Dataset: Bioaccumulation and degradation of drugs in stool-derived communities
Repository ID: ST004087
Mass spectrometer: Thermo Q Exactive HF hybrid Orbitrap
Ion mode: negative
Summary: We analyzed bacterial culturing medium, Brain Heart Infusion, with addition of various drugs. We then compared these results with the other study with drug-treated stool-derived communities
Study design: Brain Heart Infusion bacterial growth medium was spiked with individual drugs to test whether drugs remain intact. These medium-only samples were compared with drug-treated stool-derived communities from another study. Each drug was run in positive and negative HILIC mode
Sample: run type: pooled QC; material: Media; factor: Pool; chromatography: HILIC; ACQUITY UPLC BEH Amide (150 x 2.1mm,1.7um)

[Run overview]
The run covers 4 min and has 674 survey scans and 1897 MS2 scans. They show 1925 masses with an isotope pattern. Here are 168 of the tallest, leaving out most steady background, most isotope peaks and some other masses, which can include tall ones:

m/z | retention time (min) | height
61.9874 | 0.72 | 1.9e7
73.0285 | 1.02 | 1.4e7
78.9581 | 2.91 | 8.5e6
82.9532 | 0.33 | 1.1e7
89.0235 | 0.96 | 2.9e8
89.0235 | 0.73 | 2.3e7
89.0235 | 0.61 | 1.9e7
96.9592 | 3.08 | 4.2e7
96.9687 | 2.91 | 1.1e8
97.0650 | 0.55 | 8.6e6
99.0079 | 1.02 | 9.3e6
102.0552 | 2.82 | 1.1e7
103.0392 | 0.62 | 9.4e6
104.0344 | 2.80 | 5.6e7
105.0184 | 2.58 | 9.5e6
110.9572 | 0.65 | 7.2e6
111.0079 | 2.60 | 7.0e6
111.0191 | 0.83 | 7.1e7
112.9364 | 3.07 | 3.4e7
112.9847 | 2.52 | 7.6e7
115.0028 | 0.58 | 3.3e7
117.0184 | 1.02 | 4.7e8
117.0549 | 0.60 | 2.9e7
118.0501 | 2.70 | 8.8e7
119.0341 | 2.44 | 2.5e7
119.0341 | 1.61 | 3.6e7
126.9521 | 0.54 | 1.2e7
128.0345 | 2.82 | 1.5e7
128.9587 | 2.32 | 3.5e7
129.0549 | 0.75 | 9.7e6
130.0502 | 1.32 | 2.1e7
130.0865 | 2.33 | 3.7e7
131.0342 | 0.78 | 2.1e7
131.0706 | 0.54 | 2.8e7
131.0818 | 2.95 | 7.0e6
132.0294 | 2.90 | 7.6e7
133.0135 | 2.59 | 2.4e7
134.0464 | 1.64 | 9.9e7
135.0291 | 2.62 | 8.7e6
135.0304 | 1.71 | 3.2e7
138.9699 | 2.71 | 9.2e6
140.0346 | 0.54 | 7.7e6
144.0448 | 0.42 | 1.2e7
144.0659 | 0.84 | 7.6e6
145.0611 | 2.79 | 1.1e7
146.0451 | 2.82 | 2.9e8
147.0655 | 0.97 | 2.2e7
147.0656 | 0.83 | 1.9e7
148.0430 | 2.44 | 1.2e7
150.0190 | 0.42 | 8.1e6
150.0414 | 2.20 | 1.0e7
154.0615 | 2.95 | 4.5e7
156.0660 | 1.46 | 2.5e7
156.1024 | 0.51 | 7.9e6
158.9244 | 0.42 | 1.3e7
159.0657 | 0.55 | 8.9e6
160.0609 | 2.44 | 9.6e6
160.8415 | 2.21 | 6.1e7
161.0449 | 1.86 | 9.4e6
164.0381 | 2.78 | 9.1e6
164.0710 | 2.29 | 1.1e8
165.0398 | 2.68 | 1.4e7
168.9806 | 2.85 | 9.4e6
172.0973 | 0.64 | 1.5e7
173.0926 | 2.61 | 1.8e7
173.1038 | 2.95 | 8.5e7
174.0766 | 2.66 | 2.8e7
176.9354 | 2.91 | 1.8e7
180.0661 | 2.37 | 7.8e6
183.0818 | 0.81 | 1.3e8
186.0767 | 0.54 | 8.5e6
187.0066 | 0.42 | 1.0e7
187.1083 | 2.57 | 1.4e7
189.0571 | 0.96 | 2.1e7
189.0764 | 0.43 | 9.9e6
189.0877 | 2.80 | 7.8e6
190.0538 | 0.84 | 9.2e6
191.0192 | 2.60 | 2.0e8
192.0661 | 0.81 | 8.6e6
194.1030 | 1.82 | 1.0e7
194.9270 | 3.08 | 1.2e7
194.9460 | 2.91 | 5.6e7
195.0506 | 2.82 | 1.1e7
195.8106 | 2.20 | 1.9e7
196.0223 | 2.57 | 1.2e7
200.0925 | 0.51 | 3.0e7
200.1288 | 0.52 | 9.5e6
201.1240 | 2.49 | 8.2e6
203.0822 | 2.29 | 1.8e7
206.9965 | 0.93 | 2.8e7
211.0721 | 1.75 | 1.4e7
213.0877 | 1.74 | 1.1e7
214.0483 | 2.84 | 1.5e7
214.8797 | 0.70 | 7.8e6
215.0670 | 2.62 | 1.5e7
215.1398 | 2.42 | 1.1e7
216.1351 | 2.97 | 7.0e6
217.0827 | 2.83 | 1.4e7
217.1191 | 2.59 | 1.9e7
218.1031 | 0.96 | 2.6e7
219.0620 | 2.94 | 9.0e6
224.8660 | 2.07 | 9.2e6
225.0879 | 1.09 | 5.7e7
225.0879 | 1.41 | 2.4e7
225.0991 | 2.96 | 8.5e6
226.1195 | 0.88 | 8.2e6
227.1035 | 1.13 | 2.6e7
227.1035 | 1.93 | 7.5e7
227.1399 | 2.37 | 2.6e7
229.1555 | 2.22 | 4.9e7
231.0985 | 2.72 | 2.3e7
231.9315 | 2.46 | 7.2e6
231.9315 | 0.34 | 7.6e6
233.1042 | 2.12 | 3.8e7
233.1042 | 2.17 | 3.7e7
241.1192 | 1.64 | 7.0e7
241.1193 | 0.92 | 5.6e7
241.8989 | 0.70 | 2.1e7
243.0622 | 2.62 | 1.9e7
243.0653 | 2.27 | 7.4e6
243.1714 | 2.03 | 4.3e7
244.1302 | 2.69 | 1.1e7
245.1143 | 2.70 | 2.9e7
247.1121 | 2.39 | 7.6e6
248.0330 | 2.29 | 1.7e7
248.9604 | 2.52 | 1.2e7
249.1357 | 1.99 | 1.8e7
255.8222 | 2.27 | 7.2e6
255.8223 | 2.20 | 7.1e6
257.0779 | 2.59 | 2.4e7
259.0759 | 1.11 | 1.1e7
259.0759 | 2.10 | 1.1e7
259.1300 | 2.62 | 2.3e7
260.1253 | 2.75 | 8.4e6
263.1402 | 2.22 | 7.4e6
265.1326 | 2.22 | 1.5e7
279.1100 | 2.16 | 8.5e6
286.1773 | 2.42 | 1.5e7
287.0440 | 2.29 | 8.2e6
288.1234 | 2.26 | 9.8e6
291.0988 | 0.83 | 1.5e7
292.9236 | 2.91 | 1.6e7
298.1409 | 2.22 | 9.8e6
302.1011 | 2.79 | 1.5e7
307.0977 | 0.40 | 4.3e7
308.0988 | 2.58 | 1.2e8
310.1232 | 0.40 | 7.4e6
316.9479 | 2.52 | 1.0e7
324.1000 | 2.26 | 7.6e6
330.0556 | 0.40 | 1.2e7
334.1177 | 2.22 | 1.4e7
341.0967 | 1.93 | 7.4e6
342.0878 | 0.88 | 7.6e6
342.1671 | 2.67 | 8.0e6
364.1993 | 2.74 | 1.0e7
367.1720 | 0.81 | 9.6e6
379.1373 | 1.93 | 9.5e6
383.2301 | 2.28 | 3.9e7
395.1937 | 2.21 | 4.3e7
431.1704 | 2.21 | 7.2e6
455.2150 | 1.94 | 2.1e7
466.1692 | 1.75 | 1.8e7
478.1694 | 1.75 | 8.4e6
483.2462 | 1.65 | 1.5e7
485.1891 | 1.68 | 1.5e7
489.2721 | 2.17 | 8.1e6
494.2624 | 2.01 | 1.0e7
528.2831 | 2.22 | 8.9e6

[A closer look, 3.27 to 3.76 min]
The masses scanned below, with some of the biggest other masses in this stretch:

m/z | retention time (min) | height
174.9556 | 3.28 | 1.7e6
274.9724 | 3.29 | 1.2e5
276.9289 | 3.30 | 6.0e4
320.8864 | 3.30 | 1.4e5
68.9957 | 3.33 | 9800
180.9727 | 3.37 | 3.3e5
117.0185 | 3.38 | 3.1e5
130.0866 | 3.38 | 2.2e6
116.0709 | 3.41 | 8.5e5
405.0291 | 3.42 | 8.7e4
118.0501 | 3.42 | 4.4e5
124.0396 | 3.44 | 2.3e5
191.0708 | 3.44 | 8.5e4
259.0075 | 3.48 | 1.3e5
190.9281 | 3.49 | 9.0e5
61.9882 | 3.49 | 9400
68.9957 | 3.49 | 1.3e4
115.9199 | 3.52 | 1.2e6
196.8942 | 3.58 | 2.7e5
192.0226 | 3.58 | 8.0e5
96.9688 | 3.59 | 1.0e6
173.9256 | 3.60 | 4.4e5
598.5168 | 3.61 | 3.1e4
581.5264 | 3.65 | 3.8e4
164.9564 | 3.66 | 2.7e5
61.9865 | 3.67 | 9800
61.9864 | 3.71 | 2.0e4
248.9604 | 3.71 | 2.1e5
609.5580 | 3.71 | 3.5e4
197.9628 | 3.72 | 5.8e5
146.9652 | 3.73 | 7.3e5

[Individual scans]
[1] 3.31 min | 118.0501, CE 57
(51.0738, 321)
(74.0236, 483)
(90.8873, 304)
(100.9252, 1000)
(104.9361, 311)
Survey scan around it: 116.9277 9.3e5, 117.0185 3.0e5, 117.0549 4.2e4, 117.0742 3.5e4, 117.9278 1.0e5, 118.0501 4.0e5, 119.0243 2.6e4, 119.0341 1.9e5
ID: Ion formula probably C4H8NO3-.

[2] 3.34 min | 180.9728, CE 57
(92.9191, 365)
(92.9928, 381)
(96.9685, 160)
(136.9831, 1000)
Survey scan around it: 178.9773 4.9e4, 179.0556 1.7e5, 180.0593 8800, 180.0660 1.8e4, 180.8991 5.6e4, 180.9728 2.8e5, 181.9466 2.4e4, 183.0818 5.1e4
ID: Likely Trifluoroacetic acid, O=C(O)C(F)(F)F (C2HF3O2, [M-H+HCOONa]-). Confidence 0.72. Likely class: Carboxylic acids and derivatives. Another ion of the same compound would help confirm this.
Peak assignments: 136.9831 C2HF3NaO2-

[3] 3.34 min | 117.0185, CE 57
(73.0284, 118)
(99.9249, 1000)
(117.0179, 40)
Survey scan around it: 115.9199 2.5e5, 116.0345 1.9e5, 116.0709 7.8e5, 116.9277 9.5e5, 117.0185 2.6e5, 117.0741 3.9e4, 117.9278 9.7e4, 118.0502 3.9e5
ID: Composition C4H5O4-; not identified further. The spectrum may be mixed.

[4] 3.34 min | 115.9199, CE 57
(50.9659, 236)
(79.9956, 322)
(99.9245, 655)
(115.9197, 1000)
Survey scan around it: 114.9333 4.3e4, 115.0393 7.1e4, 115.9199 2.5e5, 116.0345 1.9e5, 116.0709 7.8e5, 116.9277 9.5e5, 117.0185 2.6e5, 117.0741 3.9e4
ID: Likely inorganic or metal-containing ion. A better scan would help confirm this. Confidence 0.78. The spectrum may be mixed.

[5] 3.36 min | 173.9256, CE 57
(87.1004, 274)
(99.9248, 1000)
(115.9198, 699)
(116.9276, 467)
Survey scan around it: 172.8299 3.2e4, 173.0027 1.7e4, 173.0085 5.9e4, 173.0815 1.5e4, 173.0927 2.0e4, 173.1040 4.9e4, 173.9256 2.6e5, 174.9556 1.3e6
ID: Likely metal adduct ion. Confidence 0.86.

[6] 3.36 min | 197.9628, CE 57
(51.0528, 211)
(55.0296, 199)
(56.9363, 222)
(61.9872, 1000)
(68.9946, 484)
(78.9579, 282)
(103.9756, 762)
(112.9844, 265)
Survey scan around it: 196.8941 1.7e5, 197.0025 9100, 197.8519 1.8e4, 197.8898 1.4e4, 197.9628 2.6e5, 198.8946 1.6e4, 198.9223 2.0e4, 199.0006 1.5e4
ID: Reads as salt cluster ion (C2NO5F3Na-). Confidence 0.97.

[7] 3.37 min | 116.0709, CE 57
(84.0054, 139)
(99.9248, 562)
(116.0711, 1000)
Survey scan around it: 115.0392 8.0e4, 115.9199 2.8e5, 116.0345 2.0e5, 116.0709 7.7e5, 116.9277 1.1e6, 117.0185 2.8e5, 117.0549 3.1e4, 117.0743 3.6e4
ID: Composition C5H10NO2-; not identified further. A better scan would help confirm this.

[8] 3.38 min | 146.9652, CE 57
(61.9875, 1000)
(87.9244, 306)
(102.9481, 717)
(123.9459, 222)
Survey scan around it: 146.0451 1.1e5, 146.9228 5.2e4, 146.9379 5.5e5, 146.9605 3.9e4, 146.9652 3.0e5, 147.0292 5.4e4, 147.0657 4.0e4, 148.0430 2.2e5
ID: Likely inorganic or metal-containing ion. Confidence 0.80. The spectrum may be mixed.

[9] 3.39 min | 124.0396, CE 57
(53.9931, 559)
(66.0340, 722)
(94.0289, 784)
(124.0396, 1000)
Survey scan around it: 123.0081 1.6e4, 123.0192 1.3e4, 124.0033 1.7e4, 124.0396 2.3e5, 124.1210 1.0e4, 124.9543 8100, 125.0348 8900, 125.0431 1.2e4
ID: Ion formula probably C6H6NO2-. Confidence 0.52.
Structure candidates for C6H7NO2 [M-H]-, most likely first: 5-(hydroxymethyl)-1H-pyrrole-2-carbaldehyde, O=Cc1ccc(CO)[nH]1 (0.26); something else (0.74)
Peak assignments: 66.0340 C4H4N-; 94.0289 C5H4NO-; 124.0396 C6H6NO2- (precursor)

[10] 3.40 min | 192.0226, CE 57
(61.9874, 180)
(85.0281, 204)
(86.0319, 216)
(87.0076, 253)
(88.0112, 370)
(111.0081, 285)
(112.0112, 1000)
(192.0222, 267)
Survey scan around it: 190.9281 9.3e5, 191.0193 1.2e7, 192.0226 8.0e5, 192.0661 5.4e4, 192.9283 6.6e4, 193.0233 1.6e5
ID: Composition C6H7O7-; not identified further. What was isolated is the M+1 isotope of that ion.

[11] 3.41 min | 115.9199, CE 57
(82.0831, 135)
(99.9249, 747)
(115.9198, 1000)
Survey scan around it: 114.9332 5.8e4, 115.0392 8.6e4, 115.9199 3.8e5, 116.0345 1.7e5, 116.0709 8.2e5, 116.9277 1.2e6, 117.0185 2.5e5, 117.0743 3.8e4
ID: Likely inorganic or metal-containing ion. A better scan would help confirm this. Confidence 0.78. The spectrum may be mixed.

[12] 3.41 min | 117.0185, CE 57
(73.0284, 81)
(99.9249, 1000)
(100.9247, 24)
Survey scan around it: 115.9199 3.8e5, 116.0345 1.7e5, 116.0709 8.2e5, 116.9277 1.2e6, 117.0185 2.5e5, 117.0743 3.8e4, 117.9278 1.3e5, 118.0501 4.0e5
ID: Composition C4H5O4-; not identified further. The spectrum may be mixed.

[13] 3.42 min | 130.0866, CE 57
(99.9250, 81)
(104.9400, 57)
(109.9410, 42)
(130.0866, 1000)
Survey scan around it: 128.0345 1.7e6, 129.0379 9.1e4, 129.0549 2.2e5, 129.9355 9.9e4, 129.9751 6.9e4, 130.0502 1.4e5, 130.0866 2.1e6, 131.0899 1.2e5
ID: Ion formula probably C6H12NO2-.

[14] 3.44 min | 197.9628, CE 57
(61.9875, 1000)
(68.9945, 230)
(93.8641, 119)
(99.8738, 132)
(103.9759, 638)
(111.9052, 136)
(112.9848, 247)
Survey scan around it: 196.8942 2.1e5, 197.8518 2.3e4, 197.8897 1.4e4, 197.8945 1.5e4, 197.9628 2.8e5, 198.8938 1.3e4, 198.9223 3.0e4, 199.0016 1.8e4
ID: Reads as salt cluster ion (C2NO5F3Na-). Confidence 0.97.

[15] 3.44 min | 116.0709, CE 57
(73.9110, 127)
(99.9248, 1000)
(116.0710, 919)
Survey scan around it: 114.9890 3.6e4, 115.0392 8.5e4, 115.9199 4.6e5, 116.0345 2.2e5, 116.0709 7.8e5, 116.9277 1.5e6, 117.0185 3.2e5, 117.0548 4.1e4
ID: Ion formula probably C5H10NO2-. A better scan would help confirm this.

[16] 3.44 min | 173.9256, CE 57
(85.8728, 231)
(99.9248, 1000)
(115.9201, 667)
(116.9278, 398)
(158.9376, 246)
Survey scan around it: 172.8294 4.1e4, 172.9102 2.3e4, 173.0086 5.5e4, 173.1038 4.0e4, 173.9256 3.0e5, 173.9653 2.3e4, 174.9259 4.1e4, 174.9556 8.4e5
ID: Likely metal adduct ion. Confidence 0.86.

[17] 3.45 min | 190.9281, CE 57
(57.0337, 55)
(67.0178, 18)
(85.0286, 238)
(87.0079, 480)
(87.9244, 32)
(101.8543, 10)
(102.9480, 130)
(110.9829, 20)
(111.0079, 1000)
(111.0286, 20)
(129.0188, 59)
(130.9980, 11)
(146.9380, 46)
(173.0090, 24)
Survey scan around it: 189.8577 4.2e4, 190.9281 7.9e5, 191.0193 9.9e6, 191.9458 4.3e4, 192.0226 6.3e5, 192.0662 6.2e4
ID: Likely inorganic or metal-containing ion. A better scan would help confirm this. Confidence 0.78. The spectrum may be mixed.

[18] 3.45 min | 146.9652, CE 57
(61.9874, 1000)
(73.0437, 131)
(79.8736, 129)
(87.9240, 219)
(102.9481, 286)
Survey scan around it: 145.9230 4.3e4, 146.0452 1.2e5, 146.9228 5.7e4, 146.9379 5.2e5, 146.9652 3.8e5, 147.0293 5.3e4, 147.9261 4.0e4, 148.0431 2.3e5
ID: Likely inorganic or metal-containing ion. Confidence 0.65. The spectrum may be mixed.

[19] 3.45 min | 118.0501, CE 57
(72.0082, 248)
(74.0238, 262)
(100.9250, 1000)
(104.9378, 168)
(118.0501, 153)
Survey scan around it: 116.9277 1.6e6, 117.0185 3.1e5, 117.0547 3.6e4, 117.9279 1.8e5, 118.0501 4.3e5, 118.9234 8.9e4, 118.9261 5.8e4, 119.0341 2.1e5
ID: Composition C4H8NO3-; not identified further.

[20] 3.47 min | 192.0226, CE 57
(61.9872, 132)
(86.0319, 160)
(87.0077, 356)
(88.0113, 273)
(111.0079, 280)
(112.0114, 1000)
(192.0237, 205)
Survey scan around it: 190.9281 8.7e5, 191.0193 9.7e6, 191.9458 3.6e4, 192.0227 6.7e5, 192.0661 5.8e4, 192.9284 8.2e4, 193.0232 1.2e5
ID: Composition C6H7O7-; not identified further. What was isolated is the M+1 isotope of that ion.

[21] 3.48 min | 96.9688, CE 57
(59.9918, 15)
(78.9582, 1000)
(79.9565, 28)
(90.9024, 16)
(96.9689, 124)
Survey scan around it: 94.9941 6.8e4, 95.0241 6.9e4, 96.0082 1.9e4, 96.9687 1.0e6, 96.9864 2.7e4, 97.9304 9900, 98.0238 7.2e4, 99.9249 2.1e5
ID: Ion formula probably CH2ClO3-. A better scan would help confirm this. Confidence 0.79.
Peak assignments: 78.9582 CClO2-; 96.9689 CH2ClO3- (precursor)

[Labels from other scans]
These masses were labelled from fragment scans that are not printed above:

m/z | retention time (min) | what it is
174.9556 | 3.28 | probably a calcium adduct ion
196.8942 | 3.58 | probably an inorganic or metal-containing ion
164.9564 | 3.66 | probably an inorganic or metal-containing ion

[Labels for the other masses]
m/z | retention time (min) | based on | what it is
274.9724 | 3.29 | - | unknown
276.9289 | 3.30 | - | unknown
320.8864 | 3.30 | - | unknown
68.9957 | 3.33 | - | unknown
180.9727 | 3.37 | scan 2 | likely Trifluoroacetic acid, C2HF3O2 [M-H+HCOONa]-, usually a lab contaminant
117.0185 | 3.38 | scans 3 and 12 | probably C4H5O4- (the spectrum may be mixed)
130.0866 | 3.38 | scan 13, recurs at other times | tentatively C6H12NO2- (perhaps background, or a peak's tail)
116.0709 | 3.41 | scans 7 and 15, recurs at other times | probably C5H10NO2- (perhaps background, or a peak's tail)
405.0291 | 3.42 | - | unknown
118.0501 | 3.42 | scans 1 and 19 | tentatively C4H8NO3-
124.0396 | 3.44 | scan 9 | tentatively C6H6NO2-
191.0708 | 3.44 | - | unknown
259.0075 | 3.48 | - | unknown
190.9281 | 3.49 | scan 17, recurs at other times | probably an inorganic or metal-containing ion (perhaps background, or a peak's tail)
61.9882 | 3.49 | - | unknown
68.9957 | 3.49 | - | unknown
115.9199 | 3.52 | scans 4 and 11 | probably an inorganic or metal-containing ion
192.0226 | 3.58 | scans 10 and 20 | perhaps an isotope peak of C6H7O7-
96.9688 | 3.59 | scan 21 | tentatively CH2ClO3-
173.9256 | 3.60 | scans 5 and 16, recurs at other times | probably a metal adduct ion (perhaps background, or a peak's tail)
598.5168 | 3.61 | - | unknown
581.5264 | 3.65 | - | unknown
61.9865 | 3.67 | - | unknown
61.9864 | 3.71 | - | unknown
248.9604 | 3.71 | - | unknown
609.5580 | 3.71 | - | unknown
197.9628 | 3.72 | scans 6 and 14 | probably a salt cluster ion
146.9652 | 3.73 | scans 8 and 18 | probably an inorganic or metal-containing ion